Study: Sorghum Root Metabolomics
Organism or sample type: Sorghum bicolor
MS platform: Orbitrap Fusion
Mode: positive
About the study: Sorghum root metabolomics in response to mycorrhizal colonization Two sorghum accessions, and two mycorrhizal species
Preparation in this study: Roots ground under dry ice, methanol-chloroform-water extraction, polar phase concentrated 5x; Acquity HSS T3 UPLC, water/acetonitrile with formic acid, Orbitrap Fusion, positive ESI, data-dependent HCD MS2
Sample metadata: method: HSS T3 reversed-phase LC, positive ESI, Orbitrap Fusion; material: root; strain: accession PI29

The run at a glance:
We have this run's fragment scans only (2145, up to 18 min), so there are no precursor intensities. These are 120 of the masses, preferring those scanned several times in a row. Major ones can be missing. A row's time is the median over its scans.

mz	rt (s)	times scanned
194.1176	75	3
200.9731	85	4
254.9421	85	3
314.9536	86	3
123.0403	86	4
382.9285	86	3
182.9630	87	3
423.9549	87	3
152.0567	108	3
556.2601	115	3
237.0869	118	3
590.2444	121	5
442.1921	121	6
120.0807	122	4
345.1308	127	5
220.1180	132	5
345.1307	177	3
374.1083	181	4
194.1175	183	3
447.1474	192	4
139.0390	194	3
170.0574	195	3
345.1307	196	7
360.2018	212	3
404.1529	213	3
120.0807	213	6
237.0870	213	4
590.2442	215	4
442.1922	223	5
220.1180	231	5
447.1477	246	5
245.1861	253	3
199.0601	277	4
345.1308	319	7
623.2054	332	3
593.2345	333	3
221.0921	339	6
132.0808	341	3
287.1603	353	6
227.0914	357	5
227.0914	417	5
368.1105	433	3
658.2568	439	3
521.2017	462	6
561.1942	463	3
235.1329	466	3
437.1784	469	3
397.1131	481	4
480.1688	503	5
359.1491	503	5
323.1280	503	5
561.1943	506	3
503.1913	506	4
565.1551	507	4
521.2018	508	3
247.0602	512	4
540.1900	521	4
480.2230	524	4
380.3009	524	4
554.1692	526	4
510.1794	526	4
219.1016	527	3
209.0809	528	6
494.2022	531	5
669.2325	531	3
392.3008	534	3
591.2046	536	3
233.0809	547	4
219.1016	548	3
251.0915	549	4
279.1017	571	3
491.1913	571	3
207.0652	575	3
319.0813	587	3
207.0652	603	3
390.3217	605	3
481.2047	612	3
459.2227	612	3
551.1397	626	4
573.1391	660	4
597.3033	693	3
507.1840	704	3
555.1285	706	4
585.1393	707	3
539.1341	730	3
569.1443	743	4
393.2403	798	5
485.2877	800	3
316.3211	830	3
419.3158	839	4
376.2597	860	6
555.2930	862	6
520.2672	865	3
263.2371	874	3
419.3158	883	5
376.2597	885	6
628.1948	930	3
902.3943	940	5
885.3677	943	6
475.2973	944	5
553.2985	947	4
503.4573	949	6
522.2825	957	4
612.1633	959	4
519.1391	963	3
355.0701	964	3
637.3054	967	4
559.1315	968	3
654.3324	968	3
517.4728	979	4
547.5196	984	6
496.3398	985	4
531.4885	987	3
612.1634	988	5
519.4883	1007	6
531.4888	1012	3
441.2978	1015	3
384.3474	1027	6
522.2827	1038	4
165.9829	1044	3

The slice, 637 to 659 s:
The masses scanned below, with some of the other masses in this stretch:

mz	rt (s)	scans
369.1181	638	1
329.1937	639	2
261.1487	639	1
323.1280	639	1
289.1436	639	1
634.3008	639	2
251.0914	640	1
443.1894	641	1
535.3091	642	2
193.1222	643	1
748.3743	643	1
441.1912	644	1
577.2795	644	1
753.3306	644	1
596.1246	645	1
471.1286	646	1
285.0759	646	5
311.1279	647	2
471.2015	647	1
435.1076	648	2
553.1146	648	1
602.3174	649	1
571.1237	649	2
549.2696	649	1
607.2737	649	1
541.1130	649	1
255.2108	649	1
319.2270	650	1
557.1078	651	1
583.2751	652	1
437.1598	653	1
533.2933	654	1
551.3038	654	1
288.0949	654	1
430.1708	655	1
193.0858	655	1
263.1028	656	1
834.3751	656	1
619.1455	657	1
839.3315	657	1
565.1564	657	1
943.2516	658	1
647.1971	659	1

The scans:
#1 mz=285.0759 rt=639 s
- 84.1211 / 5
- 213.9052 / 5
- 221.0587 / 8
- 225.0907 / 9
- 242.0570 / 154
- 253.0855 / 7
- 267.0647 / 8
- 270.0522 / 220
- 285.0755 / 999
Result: The ion is C16H13O5+. (p = 1.00).
Annotated peaks: 285.0755 = C16H13O5+ (precursor) | 270.0522 = C15H10O5+• | 242.0570 = C14H10O4+•

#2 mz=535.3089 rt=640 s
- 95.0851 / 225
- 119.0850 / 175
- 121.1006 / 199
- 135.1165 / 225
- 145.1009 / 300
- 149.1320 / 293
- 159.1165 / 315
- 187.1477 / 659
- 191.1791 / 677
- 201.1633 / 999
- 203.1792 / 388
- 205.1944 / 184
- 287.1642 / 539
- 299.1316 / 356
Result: Fragments with one fitting formula: 159.1165 C12H15+, 149.1320 C11H17+, 145.1009 C11H13+, 135.1165 C10H15+, 121.1006 C9H13+, 119.0850 C9H11+, 95.0851 C7H11+.

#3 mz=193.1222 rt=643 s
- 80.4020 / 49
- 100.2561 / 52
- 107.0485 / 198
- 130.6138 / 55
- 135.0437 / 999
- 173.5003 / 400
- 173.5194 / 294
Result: The ion is C12H17O2+. (p = 0.99).
Annotated peaks: 135.0437 = C8H7O2+ (loss of C4H10) | 107.0485 = C7H7O+ (loss of C5H10O)

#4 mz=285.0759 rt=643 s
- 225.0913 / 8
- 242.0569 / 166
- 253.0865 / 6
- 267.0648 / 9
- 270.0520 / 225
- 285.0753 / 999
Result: The ion is C16H13O5+. (p = 1.00).
Annotated peaks: 285.0753 = C16H13O5+ (precursor) | 270.0520 = C15H10O5+• | 242.0569 = C14H10O4+•

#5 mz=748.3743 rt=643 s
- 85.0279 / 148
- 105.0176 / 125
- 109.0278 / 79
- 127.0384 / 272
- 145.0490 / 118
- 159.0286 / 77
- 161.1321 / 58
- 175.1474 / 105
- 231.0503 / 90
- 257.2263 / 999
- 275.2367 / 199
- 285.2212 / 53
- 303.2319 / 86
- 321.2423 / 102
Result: C35H58NO16+; most likely C35H54O16 as [M+NH4]+. No structure assigned. (p = 0.97).
Annotated peaks: 321.2423 = C20H33O3+ | 303.2319 = C20H31O2+ | 285.2212 = C20H29O+ | 275.2367 = C19H31O+ | 257.2263 = C19H29+ | 175.1474 = C13H19+ | 161.1321 = C12H17+ | 159.0286 = C6H7O5+ | 145.0490 = C6H9O4+ | 127.0384 = C6H7O3+ | 109.0278 = C6H5O2+ | 105.0176 = C3H5O4+ | 85.0279 = C4H5O2+

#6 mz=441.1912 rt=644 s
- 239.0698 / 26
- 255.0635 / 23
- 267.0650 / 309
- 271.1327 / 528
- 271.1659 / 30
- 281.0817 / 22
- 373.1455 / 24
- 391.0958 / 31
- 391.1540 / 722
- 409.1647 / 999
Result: C25H29O7+; most likely C25H28O7 as [M+H]+. No structure assigned.

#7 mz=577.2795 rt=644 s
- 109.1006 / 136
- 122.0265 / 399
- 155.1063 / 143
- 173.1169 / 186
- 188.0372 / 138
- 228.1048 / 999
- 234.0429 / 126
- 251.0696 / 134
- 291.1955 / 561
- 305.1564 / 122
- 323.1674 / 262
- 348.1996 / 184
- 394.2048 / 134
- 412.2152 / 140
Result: Fragments with one fitting formula: 173.1169 C9H17O3+, 155.1063 C9H15O2+, 109.1006 C8H13+.

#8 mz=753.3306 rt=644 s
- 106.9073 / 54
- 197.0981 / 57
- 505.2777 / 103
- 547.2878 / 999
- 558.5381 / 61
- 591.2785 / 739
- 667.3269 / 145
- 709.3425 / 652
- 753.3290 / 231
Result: Appears at about the same time as scan 5, and the two masses fit one molecule, C35H54O16, as [M+NH4]+ there and [M+Na]+ here. The ion is then C35H54NaO16+.
Annotated peaks: 753.3290 = C35H54NaO16+ (precursor) | 667.3269 = C32H52NaO13+ (loss of C3H2O3) | 591.2785 = C31H43O11+ | 547.2878 = C30H43O9+ | 505.2777 = C28H41O8+

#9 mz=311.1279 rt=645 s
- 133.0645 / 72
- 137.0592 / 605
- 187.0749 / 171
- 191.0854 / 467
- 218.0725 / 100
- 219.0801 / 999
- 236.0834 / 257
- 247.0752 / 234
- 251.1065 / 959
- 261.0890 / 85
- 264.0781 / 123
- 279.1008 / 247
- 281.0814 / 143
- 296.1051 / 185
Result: The ion is C19H19O4+. (p = 1.00).
Annotated peaks: 279.1008 = C18H15O3+ (loss of CH4O) | 264.0781 = C17H12O3+• | 251.1065 = C17H15O2+ (loss of C2H4O2) | 247.0752 = C17H11O2+ | 236.0834 = C16H12O2+• | 219.0801 = C16H11O+ (loss of C3H8O3) | 218.0725 = C16H10O+• | 191.0854 = C15H11+ (loss of C4H8O4) | 187.0749 = C12H11O2+ (loss of C7H8O2) | 137.0592 = C8H9O2+ (loss of C11H10O2) | 133.0645 = C9H9O+ (loss of C10H10O3)

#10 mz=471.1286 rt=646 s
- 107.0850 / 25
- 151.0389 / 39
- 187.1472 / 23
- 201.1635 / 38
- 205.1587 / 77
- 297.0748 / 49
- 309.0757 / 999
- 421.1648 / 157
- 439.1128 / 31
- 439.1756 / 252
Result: Best ion formula, uncertain: C24H23O10+. (p = 0.59).
Annotated peaks: 309.0757 = C18H13O5+ (loss of C6H10O5) | 297.0748 = C17H13O5+ (loss of C7H10O5)
Possible structures for C24H22O10 [M+H]+ (probability): Pongamoside C, COc1c(-c2ccccc2)oc2c(cc(OC3OC(CO)C(O)C(O)C3O)c3occc32)c1=O 11% | Pongamoside B, COc1cc2c(=O)cc(-c3cccc(OC4OC(CO)C(O)C(O)C4O)c3)oc2c2ccoc12 6% | not listed 83%

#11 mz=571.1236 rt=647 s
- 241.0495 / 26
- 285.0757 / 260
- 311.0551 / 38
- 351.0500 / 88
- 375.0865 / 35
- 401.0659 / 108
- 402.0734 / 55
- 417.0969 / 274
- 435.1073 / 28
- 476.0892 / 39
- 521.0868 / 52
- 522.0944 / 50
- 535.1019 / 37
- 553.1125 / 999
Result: C31H23O11+; most likely C31H22O11 as [M+H]+. No structure assigned. (p = 0.87).
Annotated peaks: 553.1125 = C31H21O10+ (loss of H2O) | 285.0757 = C16H13O5+

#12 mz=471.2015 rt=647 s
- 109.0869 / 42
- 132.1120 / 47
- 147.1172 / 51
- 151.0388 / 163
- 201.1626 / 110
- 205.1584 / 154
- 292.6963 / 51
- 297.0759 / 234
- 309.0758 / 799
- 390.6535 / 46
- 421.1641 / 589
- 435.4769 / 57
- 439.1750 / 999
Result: C26H31O8+; most likely C26H30O8 as [M+H]+. No structure assigned. (p = 0.92).
Annotated peaks: 439.1750 = C25H27O7+ (loss of CH4O) | 421.1641 = C25H25O6+ | 205.1584 = C14H21O+ | 201.1626 = C15H21+ | 151.0388 = C8H7O3+ | 147.1172 = C11H15+
Possible structures for C26H30O8 [M+H]+ (probability): Physodic acid, CCCCCC(=O)Cc1cc(O)cc2c1C(=O)Oc1cc(O)c(C(=O)O)c(CCCCC)c1O2 6% | CCCCCc1c2c(cc(O)c1C(=O)OC)OC(=O)c1c(cc(OC)cc1C(=O)CCCC)O2 4% | not listed 90%

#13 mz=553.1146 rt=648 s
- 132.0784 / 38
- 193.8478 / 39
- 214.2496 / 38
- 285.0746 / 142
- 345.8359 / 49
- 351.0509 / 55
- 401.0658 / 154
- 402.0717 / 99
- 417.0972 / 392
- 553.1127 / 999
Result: Comes out with scan 11, and the two masses fit one molecule, C31H22O11, as [M+H]+ there and [M+H-H2O]+ here. Going by this scan only: Candidate ion formulas, none certain: C19H25N2O17+ 0.79. Top candidate: [M+H]+ of C19H24N2O17. Under C19H25N2O17+: fragment formulas: 417.0972 C12H21N2O14+, 401.0658 C11H17N2O14+, 351.0509 C7H15N2O14+, 285.0746 C16H13O5+.

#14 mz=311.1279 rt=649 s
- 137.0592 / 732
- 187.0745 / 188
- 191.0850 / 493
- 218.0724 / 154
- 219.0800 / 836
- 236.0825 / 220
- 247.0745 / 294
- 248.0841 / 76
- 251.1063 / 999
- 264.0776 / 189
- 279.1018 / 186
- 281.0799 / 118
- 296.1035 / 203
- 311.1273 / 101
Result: The ion is C19H19O4+. (p = 1.00).
Annotated peaks: 311.1273 = C19H19O4+ (precursor) | 296.1035 = C18H16O4+• | 281.0799 = C17H13O4+ (loss of C2H6) | 264.0776 = C17H12O3+• | 251.1063 = C17H15O2+ (loss of C2H4O2) | 247.0745 = C17H11O2+ | 236.0825 = C16H12O2+• | 219.0800 = C16H11O+ (loss of C3H8O3) | 218.0724 = C16H10O+• | 191.0850 = C15H11+ (loss of C4H8O4) | 187.0745 = C12H11O2+ (loss of C7H8O2) | 137.0592 = C8H9O2+ (loss of C11H10O2)

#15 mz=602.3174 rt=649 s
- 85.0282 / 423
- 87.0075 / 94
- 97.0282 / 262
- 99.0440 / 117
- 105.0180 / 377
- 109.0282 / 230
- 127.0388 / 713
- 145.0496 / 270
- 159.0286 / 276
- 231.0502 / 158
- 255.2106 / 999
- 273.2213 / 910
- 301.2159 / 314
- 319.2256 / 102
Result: C29H48NO12+; most likely C29H44O12 as [M+NH4]+. No structure assigned. (p = 0.99).
Annotated peaks: 319.2256 = C20H31O3+ | 301.2159 = C20H29O2+ | 273.2213 = C19H29O+ | 255.2106 = C19H27+ | 159.0286 = C6H7O5+ | 145.0496 = C6H9O4+ | 127.0388 = C6H7O3+ | 109.0282 = C6H5O2+ | 105.0180 = C3H5O4+ | 99.0440 = C5H7O2+ | 97.0282 = C5H5O2+ | 87.0075 = C3H3O3+ | 85.0282 = C4H5O2+

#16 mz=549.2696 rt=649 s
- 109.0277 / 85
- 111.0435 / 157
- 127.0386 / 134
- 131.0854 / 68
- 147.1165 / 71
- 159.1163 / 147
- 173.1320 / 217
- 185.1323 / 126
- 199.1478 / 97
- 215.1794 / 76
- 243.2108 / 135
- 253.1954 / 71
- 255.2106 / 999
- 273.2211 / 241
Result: Best ion formula, uncertain: C29H41O10+. (p = 0.80).
Annotated peaks: 273.2211 = C19H29O+ | 255.2106 = C19H27+ | 243.2108 = C18H27+ | 215.1794 = C16H23+ | 199.1478 = C15H19+ | 185.1323 = C14H17+ | 173.1320 = C13H17+ | 159.1163 = C12H15+ | 147.1165 = C11H15+ | 131.0854 = C10H11+ | 127.0386 = C6H7O3+ | 111.0435 = C6H7O2+ | 109.0277 = C6H5O2+

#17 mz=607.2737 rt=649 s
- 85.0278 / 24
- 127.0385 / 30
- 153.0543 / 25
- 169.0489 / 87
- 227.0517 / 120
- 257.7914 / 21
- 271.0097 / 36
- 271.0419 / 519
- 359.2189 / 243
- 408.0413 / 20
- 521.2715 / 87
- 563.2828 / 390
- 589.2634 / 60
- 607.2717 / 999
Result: Appears at about the same time as scan 15, and the two masses fit one molecule, C29H44O12, as [M+NH4]+ there and [M+Na]+ here. The ion is then C29H44NaO12+.
Annotated peaks: 607.2717 = C29H44NaO12+ (precursor) | 521.2715 = C26H42NaO9+ (loss of C3H2O3) | 359.2189 = C20H32NaO4+ | 271.0419 = C9H12NaO8+ | 227.0517 = C8H12NaO6+ | 169.0489 = C8H9O4+ | 153.0543 = C8H9O3+ | 127.0385 = C6H7O3+ | 85.0278 = C4H5O2+

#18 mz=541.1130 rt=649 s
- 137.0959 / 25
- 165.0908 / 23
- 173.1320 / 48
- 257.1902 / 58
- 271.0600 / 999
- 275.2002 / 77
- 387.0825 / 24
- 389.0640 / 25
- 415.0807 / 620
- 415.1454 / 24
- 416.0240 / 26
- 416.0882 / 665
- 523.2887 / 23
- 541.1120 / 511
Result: Best ion formula, uncertain: C30H21O10+. (p = 0.76).
Annotated peaks: 541.1120 = C30H21O10+ (precursor) | 416.0882 = C24H16O7+• | 415.0807 = C24H15O7+ (loss of C6H6O3) | 271.0600 = C15H11O5+

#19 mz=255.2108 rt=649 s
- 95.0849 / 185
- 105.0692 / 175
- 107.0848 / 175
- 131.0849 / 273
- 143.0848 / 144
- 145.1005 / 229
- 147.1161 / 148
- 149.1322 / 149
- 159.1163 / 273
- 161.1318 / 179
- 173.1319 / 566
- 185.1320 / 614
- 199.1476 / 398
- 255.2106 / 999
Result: The ion is C19H27+. (p = 1.00).
Annotated peaks: 255.2106 = C19H27+ (precursor) | 199.1476 = C15H19+ (loss of C4H8) | 185.1320 = C14H17+ (loss of C5H10) | 173.1319 = C13H17+ (loss of C6H10) | 161.1318 = C12H17+ (loss of C7H10) | 159.1163 = C12H15+ (loss of C7H12) | 149.1322 = C11H17+ (loss of C8H10) | 147.1161 = C11H15+ (loss of C8H12) | 145.1005 = C11H13+ (loss of C8H14) | 143.0848 = C11H11+ (loss of C8H16) | 131.0849 = C10H11+ (loss of C9H16) | 107.0848 = C8H11+ (loss of C11H16) | 105.0692 = C8H9+ (loss of C11H18) | 95.0849 = C7H11+ (loss of C12H16)

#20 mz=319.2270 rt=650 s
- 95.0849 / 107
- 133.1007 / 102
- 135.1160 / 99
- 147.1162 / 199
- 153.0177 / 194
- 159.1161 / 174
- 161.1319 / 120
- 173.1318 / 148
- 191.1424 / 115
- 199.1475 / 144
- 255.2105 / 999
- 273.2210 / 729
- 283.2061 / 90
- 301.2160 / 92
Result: The ion is C20H31O3+. (p = 1.00).
Annotated peaks: 301.2160 = C20H29O2+ (loss of H2O) | 273.2210 = C19H29O+ (loss of CH2O2) | 255.2105 = C19H27+ (loss of CH2O2 + H2O) | 199.1475 = C15H19+ (loss of C5H12O3) | 191.1424 = C13H19O+ (loss of C7H12O2) | 173.1318 = C13H17+ (loss of C7H14O3) | 161.1319 = C12H17+ (loss of C8H14O3) | 159.1161 = C12H15+ (loss of C8H16O3) | 147.1162 = C11H15+ (loss of C9H16O3) | 135.1160 = C10H15+ (loss of C10H16O3) | 133.1007 = C10H13+ (loss of C10H18O3) | 95.0849 = C7H11+

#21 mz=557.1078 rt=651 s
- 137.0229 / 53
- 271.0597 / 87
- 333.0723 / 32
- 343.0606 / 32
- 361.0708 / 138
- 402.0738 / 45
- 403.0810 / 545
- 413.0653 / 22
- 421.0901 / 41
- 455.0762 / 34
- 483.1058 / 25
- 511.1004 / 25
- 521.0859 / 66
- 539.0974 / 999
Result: C30H21O11+; most likely C30H20O11 as [M+H]+. No structure assigned.

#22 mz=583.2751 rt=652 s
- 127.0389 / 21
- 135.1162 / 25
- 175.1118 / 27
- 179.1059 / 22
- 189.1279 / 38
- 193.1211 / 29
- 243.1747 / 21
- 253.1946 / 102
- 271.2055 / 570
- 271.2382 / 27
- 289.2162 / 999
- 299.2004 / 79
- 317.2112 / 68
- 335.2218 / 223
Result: C29H43O12+; most likely C29H42O12 as [M+H]+. No structure assigned. (p = 0.86).
Annotated peaks: 299.2004 = C20H27O2+ | 289.2162 = C19H29O2+ | 271.2055 = C19H27O+ | 253.1946 = C19H25+

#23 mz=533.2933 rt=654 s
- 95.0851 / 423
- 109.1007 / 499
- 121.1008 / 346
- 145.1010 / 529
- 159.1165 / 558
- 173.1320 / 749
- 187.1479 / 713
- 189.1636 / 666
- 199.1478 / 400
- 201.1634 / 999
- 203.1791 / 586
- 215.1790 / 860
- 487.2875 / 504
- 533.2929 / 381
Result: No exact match. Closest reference: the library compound, C=C(C)C1CCC2(C(=O)O)CCC3(C)C(CCC4C5(C)CCC(=O)C(C)(C)C5C(O)CC43C)C12 ([M+H-H2O]+ 453.3363), shifted by +79.9568 (+O3S). Ion formula C30H45O6S+. The formula is firmer than the structure.
Annotated peaks: 533.2929 = C30H45O6S+ (precursor) | 487.2875 = C29H43O4S+ (loss of CH2O2) | 215.1790 = C16H23+ | 203.1791 = C15H23+ | 201.1634 = C15H21+ | 189.1636 = C14H21+ | 187.1479 = C14H19+ | 173.1320 = C13H17+ | 159.1165 = C12H15+ | 145.1010 = C11H13+ | 121.1008 = C9H13+ | 109.1007 = C8H13+

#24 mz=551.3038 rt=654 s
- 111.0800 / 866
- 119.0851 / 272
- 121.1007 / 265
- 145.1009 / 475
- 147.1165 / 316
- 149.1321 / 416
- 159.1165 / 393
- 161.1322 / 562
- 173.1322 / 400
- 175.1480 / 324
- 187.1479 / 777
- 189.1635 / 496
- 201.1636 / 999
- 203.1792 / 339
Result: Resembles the [M+H]+ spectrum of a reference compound (C=C(C)C1CCC2(C(=O)O)CCC3(C)C(CCC4C5(C)CCC(=O)C(C)(C)C5C(O)CC43C)C12, m/z 471.3469); the precursor differs by +O3S. Ion C30H47O7S+, neutral C30H46O7S. Suggests sulfate added. The scaffold is a hypothesis.
Annotated peaks: 203.1792 = C15H23+ | 201.1636 = C15H21+ | 189.1635 = C14H21+ | 187.1479 = C14H19+ | 175.1480 = C13H19+ | 173.1322 = C13H17+ | 161.1322 = C12H17+ | 159.1165 = C12H15+ | 149.1321 = C11H17+ | 147.1165 = C11H15+ | 145.1009 = C11H13+ | 121.1007 = C9H13+ | 119.0851 = C9H11+

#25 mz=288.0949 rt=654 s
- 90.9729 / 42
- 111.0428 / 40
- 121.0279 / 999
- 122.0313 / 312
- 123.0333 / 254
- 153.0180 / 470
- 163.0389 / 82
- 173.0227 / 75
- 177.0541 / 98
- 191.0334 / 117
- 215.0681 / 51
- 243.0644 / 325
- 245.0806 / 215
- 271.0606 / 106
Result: C16H15O5+; most likely C16H14O5 as [M+H]+. No structure assigned. What was isolated is the M+1 isotope of that ion. (p = 0.73)

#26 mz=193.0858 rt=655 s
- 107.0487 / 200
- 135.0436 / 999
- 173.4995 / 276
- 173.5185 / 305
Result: The ion is C11H13O3+. (p = 1.00).
Annotated peaks: 135.0436 = C8H7O2+ (loss of C3H6O) | 107.0487 = C7H7O+ (loss of C4H6O2)
Possible structures for C11H12O3 [M+H]+ (probability): Piperonyl acetone, CC(=O)CCc1ccc2c(c1)OCO2 16% | 2,2-dimethyl-4H-1,3-benzodioxine-6-carbaldehyde, CC1(C)OCc2cc(C=O)ccc2O1 4% | not listed 80%

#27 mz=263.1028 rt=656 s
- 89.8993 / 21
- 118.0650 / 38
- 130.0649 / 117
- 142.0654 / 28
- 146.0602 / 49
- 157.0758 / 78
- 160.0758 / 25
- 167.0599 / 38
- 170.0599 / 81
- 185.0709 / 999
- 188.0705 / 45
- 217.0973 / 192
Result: Tentatively 3-(1H-indol-3-yl)-2-(methoxycarbonylamino)propanoic acid, COC(=O)NC(Cc1c[nH]c2ccccc12)C(=O)O (C13H14N2O4, [M+H]+). (p = 0.61). Likely class: Carboxylic acids and derivatives.
Annotated peaks: 217.0973 = C12H13N2O2+ (loss of CH2O2) | 188.0705 = C11H10NO2+ (loss of C2H5NO2) | 185.0709 = C11H9N2O+ (loss of C2H6O3) | 170.0599 = C11H8NO+ (loss of C2H7NO3) | 157.0758 = C10H9N2+ (loss of C3H6O4) | 146.0602 = C9H8NO+ (loss of C4H7NO3) | 130.0649 = C9H8N+ (loss of C4H7NO4)
Possible structures for C13H14N2O4 [M+H]+ (probability): 3-(1H-indol-3-yl)-2-(methoxycarbonylamino)propanoic acid, COC(=O)NC(Cc1c[nH]c2ccccc12)C(=O)O 61% | not listed 39%

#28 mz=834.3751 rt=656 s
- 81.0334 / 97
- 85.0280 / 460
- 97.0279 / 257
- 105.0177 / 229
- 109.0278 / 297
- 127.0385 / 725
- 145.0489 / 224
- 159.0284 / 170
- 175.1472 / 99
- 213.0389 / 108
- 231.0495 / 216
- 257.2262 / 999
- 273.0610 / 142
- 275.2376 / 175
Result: C38H60NO19+; most likely C38H56O19 as [M+NH4]+. No structure assigned. (p = 0.86). Likely class: Prenol lipids.
Annotated peaks: 257.2262 = C19H29+ | 231.0495 = C9H11O7+ | 213.0389 = C9H9O6+ | 175.1472 = C13H19+ | 159.0284 = C6H7O5+ | 145.0489 = C6H9O4+ | 127.0385 = C6H7O3+ | 109.0278 = C6H5O2+ | 105.0177 = C3H5O4+ | 97.0279 = C5H5O2+ | 85.0280 = C4H5O2+ | 81.0334 = C5H5O+

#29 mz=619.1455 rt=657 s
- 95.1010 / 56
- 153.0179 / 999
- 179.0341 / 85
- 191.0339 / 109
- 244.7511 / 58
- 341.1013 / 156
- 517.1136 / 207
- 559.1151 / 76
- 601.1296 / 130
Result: C32H27O13+; most likely C32H26O13 as [M+H]+. No structure assigned. (p = 0.88).
Annotated peaks: 341.1013 = C19H17O6+ | 191.0339 = C10H7O4+ | 179.0341 = C9H7O4+ | 153.0179 = C7H5O4+

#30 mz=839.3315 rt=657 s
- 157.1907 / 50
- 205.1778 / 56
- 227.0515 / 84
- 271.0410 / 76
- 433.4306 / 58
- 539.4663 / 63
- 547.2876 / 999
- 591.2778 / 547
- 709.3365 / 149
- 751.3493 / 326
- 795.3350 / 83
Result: Comes out with scan 28, and the two masses fit one molecule, C38H56O19, as [M+NH4]+ there and [M+Na]+ here. The ion is then C38H56NaO19+.
Annotated peaks: 709.3365 = C34H54NaO14+ (loss of C4H2O5) | 591.2778 = C31H43O11+ | 271.0410 = C9H12NaO8+ | 227.0515 = C8H12NaO6+

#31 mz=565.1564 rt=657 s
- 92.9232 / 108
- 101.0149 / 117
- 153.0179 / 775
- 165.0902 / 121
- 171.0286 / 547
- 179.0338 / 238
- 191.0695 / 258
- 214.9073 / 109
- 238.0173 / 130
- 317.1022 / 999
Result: C26H29O14+; most likely C26H28O14 as [M+H]+. No structure assigned. (p = 0.98). Likely class: Flavonoids.
Annotated peaks: 191.0695 = C11H11O3+ | 179.0338 = C9H7O4+ | 171.0286 = C7H7O5+ | 165.0902 = C10H13O2+ | 153.0179 = C7H5O4+
Possible structures for C26H28O14 [M+H]+ (probability): COc1ccc(C2CC(=O)c3c(O)cc(OC4OC(COC(=O)CC(=O)O)C(O)C(O)C4O)cc3O2)cc1OC (in silico) 15% | not listed 85%

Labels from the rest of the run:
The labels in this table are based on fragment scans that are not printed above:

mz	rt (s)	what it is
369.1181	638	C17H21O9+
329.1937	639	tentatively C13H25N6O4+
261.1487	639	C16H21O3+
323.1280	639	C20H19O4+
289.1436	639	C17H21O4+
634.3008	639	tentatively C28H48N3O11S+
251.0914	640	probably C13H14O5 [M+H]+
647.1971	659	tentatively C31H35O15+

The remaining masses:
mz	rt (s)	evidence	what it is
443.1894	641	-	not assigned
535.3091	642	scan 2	not assigned
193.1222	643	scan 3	C12H17O2+
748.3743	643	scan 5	probably C35H54O16 [M+NH4]+
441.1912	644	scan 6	probably C25H28O7 [M+H]+
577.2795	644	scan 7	not assigned
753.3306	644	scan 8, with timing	probably [M+Na]+ of the molecule that gives 748.3743 (C35H54O16)
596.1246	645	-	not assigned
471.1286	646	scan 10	tentatively C24H23O10+
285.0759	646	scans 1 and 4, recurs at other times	C16H13O5+ (perhaps background, or a peak's tail)
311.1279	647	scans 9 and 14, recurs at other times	C19H19O4+ (perhaps background, or a peak's tail)
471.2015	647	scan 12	probably C26H30O8 [M+H]+
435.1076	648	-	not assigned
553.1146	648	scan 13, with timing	probably [M+H-H2O]+ of the molecule that gives 571.1237 (C31H22O11)
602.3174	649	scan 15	probably C29H44O12 [M+NH4]+
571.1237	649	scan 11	probably C31H22O11 [M+H]+
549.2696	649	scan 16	tentatively C29H41O10+
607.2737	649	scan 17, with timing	probably [M+Na]+ of the molecule that gives 602.3174 (C29H44O12)
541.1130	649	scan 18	tentatively C30H21O10+
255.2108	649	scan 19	C19H27+
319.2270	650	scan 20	C20H31O3+
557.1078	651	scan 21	probably C30H20O11 [M+H]+
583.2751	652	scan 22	probably C29H42O12 [M+H]+
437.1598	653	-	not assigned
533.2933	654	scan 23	C30H45O6S+
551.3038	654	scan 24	probably C30H46O7S [M+H]+
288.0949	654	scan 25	perhaps an isotope peak of C16H15O5+
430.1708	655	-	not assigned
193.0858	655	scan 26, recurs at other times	C11H13O3+ (perhaps background, or a peak's tail)
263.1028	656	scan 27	tentatively 3-(1H-indol-3-yl)-2-(methoxycarbonylamino)propanoic acid, C13H14N2O4 [M+H]+
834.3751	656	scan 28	probably C38H56O19 [M+NH4]+
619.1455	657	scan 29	probably C32H26O13 [M+H]+
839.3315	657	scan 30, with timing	probably [M+Na]+ of the molecule that gives 834.3751 (C38H56O19)
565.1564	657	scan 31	probably C26H28O14 [M+H]+
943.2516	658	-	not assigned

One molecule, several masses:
- At 643 s, 2 masses probably come from one molecule, C35H54O16: 748.3743 [M+NH4]+ and 753.3306 [M+Na]+.
- At 649 s, 2 masses probably come from one molecule, C29H44O12: 602.3174 [M+NH4]+ and 607.2737 [M+Na]+.
- At 649 s, 2 masses probably come from one molecule, C31H22O11: 571.1237 [M+H]+ and 553.1146 [M+H-H2O]+.
- At 656 s, 2 masses probably come from one molecule, C38H56O19: 834.3751 [M+NH4]+ and 839.3315 [M+Na]+.